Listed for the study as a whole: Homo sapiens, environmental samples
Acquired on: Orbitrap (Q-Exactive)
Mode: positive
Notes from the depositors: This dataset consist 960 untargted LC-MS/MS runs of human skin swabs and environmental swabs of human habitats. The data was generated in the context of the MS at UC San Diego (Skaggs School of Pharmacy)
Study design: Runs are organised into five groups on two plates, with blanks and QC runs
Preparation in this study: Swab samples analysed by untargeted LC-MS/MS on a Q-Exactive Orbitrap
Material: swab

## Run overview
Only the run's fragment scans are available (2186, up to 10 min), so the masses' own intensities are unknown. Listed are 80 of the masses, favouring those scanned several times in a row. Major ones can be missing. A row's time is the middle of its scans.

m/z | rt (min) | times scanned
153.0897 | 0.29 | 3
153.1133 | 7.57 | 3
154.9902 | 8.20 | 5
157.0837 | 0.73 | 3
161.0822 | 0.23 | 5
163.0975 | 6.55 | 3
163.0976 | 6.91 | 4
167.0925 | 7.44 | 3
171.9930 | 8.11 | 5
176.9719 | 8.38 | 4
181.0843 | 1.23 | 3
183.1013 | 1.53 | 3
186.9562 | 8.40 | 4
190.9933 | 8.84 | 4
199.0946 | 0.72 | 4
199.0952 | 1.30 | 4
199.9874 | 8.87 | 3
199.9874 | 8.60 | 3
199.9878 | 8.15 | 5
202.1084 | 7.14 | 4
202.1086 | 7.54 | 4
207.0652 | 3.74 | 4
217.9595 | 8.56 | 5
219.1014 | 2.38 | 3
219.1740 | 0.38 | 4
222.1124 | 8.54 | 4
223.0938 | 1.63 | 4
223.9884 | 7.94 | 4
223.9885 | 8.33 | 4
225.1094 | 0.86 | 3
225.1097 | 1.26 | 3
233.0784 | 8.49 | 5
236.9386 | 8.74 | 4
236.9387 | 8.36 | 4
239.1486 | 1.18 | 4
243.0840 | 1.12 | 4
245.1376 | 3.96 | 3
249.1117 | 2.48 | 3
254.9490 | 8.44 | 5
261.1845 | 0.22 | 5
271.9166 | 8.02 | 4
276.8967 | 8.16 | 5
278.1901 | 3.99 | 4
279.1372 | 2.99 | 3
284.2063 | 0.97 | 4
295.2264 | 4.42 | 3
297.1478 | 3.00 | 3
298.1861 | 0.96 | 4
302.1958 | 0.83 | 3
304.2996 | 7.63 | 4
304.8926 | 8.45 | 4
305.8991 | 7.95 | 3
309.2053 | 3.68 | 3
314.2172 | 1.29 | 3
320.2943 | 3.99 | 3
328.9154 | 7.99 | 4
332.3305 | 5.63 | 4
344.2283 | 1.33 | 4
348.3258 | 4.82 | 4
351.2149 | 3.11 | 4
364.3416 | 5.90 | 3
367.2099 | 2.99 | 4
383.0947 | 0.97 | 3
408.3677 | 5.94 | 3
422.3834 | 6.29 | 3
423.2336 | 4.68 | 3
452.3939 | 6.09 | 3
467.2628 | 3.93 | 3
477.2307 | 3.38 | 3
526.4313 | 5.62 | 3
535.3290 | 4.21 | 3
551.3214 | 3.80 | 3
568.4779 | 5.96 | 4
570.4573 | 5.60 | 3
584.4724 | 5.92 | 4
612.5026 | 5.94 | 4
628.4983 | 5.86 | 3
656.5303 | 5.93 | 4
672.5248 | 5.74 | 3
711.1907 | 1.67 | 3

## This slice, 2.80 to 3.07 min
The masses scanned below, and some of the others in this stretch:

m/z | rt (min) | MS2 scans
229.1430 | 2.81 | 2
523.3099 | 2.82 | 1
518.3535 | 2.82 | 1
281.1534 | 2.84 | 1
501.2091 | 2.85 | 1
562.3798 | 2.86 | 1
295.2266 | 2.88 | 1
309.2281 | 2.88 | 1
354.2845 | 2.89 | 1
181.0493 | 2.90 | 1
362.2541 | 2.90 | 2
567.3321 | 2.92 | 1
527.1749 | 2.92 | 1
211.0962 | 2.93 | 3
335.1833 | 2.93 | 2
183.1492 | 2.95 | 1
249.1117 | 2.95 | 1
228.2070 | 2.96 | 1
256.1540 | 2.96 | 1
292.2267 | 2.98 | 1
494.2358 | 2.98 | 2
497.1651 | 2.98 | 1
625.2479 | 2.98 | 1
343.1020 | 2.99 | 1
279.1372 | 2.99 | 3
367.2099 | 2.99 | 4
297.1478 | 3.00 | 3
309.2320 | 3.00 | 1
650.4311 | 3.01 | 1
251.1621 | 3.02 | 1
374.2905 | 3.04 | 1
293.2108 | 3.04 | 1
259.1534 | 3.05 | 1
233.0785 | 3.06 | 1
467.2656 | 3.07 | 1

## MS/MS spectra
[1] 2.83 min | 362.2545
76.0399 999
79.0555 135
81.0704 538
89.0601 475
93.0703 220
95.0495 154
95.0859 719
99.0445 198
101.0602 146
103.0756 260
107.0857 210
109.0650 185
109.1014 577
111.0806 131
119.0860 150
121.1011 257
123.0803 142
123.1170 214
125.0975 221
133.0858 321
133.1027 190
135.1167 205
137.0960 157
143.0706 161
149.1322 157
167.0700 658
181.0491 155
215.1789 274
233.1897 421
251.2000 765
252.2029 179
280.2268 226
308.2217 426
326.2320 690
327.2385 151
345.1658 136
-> C18H36NO6+; most likely C18H35NO6 as [M+H]+. No structure assigned. Class: Carboxylic acids and derivatives.
Assigned peaks:
326.2320 C18H32NO4+
308.2217 C18H30NO3+
280.2268 C17H30NO2+
251.2000 C16H27O2+
233.1897 C16H25O+
215.1789 C16H23+
181.0491 C9H9O4+
167.0700 C9H11O3+
149.1322 C11H17+
143.0706 C7H11O3+
137.0960 C9H13O+
135.1167 C10H15+
123.1170 C9H15+
123.0803 C8H11O+
121.1011 C9H13+
119.0860 C9H11+
111.0806 C7H11O+
109.1014 C8H13+
109.0650 C7H9O+
107.0857 C8H11+
103.0756 C5H11O2+
101.0602 C5H9O2+
99.0445 C5H7O2+
95.0859 C7H11+
95.0495 C6H7O+
93.0703 C7H9+
89.0601 C4H9O2+
81.0704 C6H9+
76.0399 C2H6NO2+
Possible structures for C18H35NO6 [M+H]+ (probability):
O=C(O)CNC(=O)CCCCCCCC(O)C(O)CCCCCCO (in silico), p=16%
other, p=84%

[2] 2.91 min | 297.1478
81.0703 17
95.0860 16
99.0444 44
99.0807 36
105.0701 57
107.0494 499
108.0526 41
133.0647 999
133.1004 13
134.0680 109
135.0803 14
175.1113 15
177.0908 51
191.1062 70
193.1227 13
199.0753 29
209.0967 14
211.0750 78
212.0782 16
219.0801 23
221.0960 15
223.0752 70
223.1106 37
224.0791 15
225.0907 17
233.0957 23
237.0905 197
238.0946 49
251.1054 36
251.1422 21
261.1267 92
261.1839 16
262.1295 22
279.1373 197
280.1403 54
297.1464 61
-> Composition C19H21O3+; not identified further.
Assigned peaks:
297.1464 C19H21O3+ precursor
279.1373 C19H19O2+
261.1267 C19H17O+
237.0905 C16H13O2+
223.0752 C15H11O2+
211.0750 C14H11O2+
191.1062 C12H15O2+
177.0908 C11H13O2+
133.0647 C9H9O+
107.0494 C7H7O+
105.0701 C8H9+
99.0444 C5H7O2+

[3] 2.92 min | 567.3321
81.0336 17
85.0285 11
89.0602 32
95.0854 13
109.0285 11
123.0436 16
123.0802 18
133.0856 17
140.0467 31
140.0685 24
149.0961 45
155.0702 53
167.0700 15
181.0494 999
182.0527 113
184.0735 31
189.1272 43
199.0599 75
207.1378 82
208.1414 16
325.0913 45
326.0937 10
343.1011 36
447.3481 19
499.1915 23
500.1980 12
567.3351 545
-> C25H52NaO12+; most likely C25H52O12 as [M+Na]+. No structure assigned. Class: Organooxygen compounds. Another ion of the same compound would help confirm this.
Assigned peaks:
567.3351 C25H52NaO12+ precursor
207.1378 C13H19O2+
199.0599 C9H11O5+
189.1272 C13H17O+
181.0494 C9H9O4+
155.0702 C8H11O3+
149.0961 C10H13O+

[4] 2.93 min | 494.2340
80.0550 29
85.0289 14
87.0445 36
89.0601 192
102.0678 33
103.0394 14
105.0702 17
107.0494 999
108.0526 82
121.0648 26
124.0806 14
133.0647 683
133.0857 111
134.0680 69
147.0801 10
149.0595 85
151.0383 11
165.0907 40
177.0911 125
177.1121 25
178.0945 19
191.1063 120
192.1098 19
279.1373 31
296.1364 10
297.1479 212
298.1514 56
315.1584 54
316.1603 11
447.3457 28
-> Fragments with one fitting formula: 107.0494 C7H7O+, 89.0601 C4H9O2+. Commonly read as 89.0601 (polyethylene glycol unit), though other structures fit. Candidate ion formulas, none certain: C20H36N3O11+ 0.09. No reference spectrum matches.

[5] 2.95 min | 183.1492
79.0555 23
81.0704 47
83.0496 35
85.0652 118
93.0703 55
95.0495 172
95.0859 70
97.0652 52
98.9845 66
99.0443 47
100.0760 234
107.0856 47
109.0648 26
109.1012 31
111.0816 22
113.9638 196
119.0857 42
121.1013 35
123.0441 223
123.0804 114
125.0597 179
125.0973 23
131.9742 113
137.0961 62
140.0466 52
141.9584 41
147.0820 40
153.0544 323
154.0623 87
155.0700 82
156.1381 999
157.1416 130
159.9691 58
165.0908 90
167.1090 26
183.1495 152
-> C10H19N2O+; most likely C10H18N2O as [M+H]+. No structure assigned.
Assigned peaks:
183.1495 C10H19N2O+ precursor
156.1381 C9H18NO+
137.0961 C9H13O+
123.0804 C8H11O+
119.0857 C9H11+
107.0856 C8H11+
100.0760 C5H10NO+
97.0652 C6H9O+
95.0859 C7H11+
95.0495 C6H7O+
93.0703 C7H9+
85.0652 C5H9O+
81.0704 C6H9+

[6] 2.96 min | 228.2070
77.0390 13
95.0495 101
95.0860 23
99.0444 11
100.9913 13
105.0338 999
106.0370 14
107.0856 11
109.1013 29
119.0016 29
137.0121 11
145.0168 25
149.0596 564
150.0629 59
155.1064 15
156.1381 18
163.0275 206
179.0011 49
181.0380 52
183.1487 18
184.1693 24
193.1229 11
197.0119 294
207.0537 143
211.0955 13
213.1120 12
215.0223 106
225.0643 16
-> Best ion formula, uncertain: C12H26N3O+. A better scan would help confirm this. Some main peaks are unassigned, so the spectrum may be mixed.

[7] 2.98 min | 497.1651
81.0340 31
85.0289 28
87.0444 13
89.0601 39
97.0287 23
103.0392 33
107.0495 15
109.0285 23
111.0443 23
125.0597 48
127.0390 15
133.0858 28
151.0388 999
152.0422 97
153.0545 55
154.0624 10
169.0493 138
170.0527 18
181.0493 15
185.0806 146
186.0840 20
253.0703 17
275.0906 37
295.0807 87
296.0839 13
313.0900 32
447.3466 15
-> [M+H]+ of C23H28O12; a weak lead is COc1cc(C(=O)OCC2OC(Oc3cc(OC)c(OC)c(OC)c3)C(O)C(O)C2O)ccc1O or something close to it. Class: Tannins.
Assigned peaks:
295.0807 C14H15O7+
185.0806 C9H13O4+
169.0493 C8H9O4+
153.0545 C8H9O3+
151.0388 C8H7O3+
125.0597 C7H9O2+

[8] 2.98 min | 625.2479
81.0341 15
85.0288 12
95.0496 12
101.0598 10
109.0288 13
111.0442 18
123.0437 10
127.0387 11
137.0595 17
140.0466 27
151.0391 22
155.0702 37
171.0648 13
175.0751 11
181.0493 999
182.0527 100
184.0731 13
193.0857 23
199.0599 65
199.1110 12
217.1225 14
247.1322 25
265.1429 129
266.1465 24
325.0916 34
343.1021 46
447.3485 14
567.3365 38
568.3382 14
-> [M+H]+ of C30H40O14; a weak lead is COc1cc(C(=O)OCC2OC(OC3CC4(C)COC(C)(C3)C4(O)C=CC(C)=CC(=O)O)C(O)C(O)C2O)cc(OC)c1O or something close to it. Class: Tannins.
Assigned peaks:
343.1021 C15H19O9+
265.1429 C15H21O4+
199.0599 C9H11O5+
181.0493 C9H9O4+

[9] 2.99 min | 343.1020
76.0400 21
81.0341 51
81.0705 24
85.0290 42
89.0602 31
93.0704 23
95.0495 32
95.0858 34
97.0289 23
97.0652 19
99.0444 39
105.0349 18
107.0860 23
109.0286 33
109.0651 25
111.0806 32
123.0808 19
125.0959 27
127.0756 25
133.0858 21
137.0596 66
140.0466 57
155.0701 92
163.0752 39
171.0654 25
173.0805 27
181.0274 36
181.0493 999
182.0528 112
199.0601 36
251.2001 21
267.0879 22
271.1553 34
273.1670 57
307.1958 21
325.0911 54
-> [M+H-H2O]+ of C15H20O10; a weak lead is COc1cc(C(=O)OCC2OC(O)C(O)C(O)C2O)cc(OC)c1O or something close to it.
Assigned peaks:
325.0911 C15H17O8+
181.0493 C9H9O4+
155.0701 C8H11O3+
137.0596 C8H9O2+
85.0290 C4H5O2+
81.0341 C5H5O+

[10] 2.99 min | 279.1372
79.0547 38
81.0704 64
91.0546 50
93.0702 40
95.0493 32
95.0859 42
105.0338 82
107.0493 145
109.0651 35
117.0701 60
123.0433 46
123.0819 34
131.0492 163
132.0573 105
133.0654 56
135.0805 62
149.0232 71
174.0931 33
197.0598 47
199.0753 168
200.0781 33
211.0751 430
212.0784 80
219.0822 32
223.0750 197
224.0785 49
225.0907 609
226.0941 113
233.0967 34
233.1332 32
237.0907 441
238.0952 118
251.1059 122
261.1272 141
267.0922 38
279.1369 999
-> C19H19O2+; most likely C19H18O2 as [M+H]+. No structure assigned.
Assigned peaks:
279.1369 C19H19O2+ precursor
261.1272 C19H17O+
251.1059 C17H15O2+
237.0907 C16H13O2+
233.1332 C18H17+
233.0967 C17H13O+
225.0907 C15H13O2+
223.0750 C15H11O2+
211.0751 C14H11O2+
199.0753 C13H11O2+
197.0598 C13H9O2+
135.0805 C9H11O+
133.0654 C9H9O+
132.0573 C9H8O+•
131.0492 C9H7O+
123.0433 C7H7O2+
117.0701 C9H9+
109.0651 C7H9O+
107.0493 C7H7O+
105.0338 C7H5O+
95.0859 C7H11+
95.0493 C6H7O+
93.0702 C7H9+
91.0546 C7H7+
81.0704 C6H9+
79.0547 C6H7+
Possible structures for C19H18O2 [M+H]+ (probability):
Oc1ccc2cc1-c1cc(ccc1O)CCC=CC=CC2, p=21%
Oc1ccc2cc1Oc1ccc(cc1)CCC=CC=CC2, p=8%
other, p=71%

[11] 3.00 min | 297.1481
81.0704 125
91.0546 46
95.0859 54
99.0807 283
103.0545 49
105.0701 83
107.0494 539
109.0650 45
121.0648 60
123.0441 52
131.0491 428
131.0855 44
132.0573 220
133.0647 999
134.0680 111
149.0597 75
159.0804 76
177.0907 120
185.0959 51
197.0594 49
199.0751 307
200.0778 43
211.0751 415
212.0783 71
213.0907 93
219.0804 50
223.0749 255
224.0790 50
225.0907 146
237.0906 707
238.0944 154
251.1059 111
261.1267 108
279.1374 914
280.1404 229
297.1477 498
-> Composition C19H21O3+; not identified further.
Assigned peaks:
297.1477 C19H21O3+ precursor
279.1374 C19H19O2+
261.1267 C19H17O+
251.1059 C17H15O2+
237.0906 C16H13O2+
225.0907 C15H13O2+
223.0749 C15H11O2+
219.0804 C16H11O+
213.0907 C14H13O2+
211.0751 C14H11O2+
199.0751 C13H11O2+
197.0594 C13H9O2+
185.0959 C13H13O+
177.0907 C11H13O2+
159.0804 C11H11O+
149.0597 C9H9O2+
133.0647 C9H9O+
132.0573 C9H8O+•
131.0855 C10H11+
131.0491 C9H7O+
123.0441 C7H7O2+
121.0648 C8H9O+
109.0650 C7H9O+
107.0494 C7H7O+
105.0701 C8H9+
103.0545 C8H7+
99.0807 C6H11O+
95.0859 C7H11+
91.0546 C7H7+
81.0704 C6H9+

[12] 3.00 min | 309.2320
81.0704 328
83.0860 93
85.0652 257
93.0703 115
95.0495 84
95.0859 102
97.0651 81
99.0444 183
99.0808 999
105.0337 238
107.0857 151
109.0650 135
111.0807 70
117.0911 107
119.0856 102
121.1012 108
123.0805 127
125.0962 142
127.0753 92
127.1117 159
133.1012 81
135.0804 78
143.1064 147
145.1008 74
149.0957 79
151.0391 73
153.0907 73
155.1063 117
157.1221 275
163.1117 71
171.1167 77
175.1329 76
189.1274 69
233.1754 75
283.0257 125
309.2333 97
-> Fragments with one fitting formula: 171.1167 C13H15+, 145.1008 C11H13+, 121.1012 C9H13+, 119.0856 C9H11+, 117.0911 C6H13O2+, 109.0650 C7H9O+, 107.0857 C8H11+, 99.0808 C6H11O+, 99.0444 C5H7O2+, 97.0651 C6H9O+, 95.0859 C7H11+, 95.0495 C6H7O+, 93.0703 C7H9+, 85.0652 C5H9O+, 83.0860 C6H11+, 81.0704 C6H9+. Formula: undetermined. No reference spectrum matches.

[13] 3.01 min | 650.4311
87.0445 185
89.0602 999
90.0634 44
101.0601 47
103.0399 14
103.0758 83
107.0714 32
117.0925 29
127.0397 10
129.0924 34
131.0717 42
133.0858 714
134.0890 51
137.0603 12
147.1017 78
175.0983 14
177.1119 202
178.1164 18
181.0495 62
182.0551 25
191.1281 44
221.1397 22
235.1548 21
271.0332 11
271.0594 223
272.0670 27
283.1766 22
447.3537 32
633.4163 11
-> C29H64NO14+; most likely C29H60O14 as [M+NH4]+. No structure assigned. Class: Organooxygen compounds.
Assigned peaks:
191.1281 C9H19O4+
181.0495 C9H9O4+
177.1119 C8H17O4+
147.1017 C7H15O3+
103.0758 C5H11O2+
101.0601 C5H9O2+
89.0602 C4H9O2+
87.0445 C4H7O2+

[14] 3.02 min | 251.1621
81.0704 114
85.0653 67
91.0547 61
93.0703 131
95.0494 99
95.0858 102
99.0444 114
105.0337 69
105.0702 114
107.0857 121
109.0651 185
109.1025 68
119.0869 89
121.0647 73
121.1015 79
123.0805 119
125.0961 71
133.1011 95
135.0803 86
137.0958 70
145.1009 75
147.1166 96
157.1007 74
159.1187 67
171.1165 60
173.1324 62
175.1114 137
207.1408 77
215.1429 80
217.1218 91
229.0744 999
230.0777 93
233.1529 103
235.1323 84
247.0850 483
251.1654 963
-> Neutral losses: H2O to 233.1529. Fragments with one fitting formula: 173.1324 C13H17+, 147.1166 C11H15+, 145.1009 C11H13+, 99.0444 C5H7O2+, 95.0858 C7H11+, 85.0653 C5H9O+, 81.0704 C6H9+. Formula: undetermined. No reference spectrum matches.

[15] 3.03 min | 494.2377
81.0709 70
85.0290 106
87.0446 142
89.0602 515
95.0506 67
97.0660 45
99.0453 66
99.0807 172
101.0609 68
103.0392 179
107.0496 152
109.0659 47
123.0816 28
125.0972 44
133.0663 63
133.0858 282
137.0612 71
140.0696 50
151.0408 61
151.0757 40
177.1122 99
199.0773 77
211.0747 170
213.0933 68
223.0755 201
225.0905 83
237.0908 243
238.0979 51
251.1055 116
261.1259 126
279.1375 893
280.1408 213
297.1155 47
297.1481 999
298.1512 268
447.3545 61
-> C25H36NO9+; most likely C25H32O9 as [M+NH4]+. No structure assigned.
Assigned peaks:
297.1481 C19H21O3+
237.0908 C16H13O2+
225.0905 C15H13O2+
223.0755 C15H11O2+
211.0747 C14H11O2+
177.1122 C8H17O4+
125.0972 C8H13O+
109.0659 C7H9O+
107.0496 C7H7O+
103.0392 C4H7O3+
99.0807 C6H11O+
89.0602 C4H9O2+
87.0446 C4H7O2+
85.0290 C4H5O2+
81.0709 C6H9+

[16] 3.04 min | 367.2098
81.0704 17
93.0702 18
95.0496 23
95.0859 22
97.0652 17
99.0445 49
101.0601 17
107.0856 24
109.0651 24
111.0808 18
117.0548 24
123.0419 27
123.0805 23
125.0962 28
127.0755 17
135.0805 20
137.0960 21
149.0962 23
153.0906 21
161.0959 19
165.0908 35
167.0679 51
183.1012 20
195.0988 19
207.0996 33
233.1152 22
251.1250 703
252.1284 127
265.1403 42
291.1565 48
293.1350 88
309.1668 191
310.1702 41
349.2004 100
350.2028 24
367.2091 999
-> Best ion formula, uncertain: C18H32NaO6+. Another ion of the same compound would help confirm this.
Assigned peaks:
367.2091 C18H32NaO6+ precursor
349.2004 C18H30NaO5+
309.1668 C15H26NaO5+
293.1350 C14H22NaO5+
291.1565 C15H24NaO4+
265.1403 C13H22NaO4+
251.1250 C12H20NaO4+
207.0996 C10H16NaO3+
167.0679 C7H12NaO3+
165.0908 C10H13O2+
99.0445 C5H7O2+

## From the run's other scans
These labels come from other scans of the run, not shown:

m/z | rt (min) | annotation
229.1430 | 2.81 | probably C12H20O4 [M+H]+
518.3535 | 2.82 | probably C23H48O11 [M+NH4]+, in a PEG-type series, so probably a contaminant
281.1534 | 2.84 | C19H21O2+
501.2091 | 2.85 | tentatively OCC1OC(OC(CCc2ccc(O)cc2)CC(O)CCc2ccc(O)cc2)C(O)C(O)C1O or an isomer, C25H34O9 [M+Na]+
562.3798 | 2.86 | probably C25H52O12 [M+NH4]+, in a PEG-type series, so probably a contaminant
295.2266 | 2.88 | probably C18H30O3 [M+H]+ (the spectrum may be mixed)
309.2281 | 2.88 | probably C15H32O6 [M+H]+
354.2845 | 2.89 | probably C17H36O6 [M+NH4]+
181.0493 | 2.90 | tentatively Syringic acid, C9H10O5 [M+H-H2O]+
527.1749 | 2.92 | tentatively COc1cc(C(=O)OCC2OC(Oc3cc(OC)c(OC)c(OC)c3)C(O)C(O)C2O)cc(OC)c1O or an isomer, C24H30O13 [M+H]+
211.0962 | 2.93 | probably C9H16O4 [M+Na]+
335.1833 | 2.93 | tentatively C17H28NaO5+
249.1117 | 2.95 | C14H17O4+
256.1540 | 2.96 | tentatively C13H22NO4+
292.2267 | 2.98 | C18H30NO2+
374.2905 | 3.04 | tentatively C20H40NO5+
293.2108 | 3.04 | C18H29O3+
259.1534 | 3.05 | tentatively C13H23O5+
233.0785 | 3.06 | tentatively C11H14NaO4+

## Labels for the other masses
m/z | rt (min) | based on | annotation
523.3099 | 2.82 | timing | probably [M+Na]+ of the molecule that gives 518.3535 (C23H48O11), in a PEG-type series, so probably a contaminant
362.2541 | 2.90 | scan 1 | probably C18H35NO6 [M+H]+
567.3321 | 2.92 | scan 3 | probably C25H52O12 [M+Na]+
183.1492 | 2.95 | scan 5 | probably C10H18N2O [M+H]+
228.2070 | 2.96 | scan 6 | tentatively C12H26N3O+ (the spectrum may be mixed)
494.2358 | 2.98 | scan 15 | probably C25H32O9 [M+NH4]+
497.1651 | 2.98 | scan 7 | tentatively COc1cc(C(=O)OCC2OC(Oc3cc(OC)c(OC)c(OC)c3)C(O)C(O)C2O)ccc1O or an isomer, C23H28O12 [M+H]+
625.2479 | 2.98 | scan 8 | tentatively COc1cc(C(=O)OCC2OC(OC3CC4(C)COC(C)(C3)C4(O)C=CC(C)=CC(=O)O)C(O)C(O)C2O)cc(OC)c1O or an isomer, C30H40O14 [M+H]+
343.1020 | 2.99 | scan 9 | tentatively COc1cc(C(=O)OCC2OC(O)C(O)C(O)C2O)cc(OC)c1O or an isomer, C15H20O10 [M+H-H2O]+
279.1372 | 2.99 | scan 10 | probably C19H18O2 [M+H]+
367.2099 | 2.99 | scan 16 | tentatively C18H32NaO6+
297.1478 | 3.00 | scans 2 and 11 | C19H21O3+
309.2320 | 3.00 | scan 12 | unknown
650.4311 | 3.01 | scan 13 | probably C29H60O14 [M+NH4]+
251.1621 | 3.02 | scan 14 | unknown
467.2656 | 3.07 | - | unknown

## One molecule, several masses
- At 2.82 min, 2 masses probably come from one molecule, C23H48O11, in a PEG-type series, so probably a contaminant: 518.3535 [M+NH4]+ and 523.3099 [M+Na]+.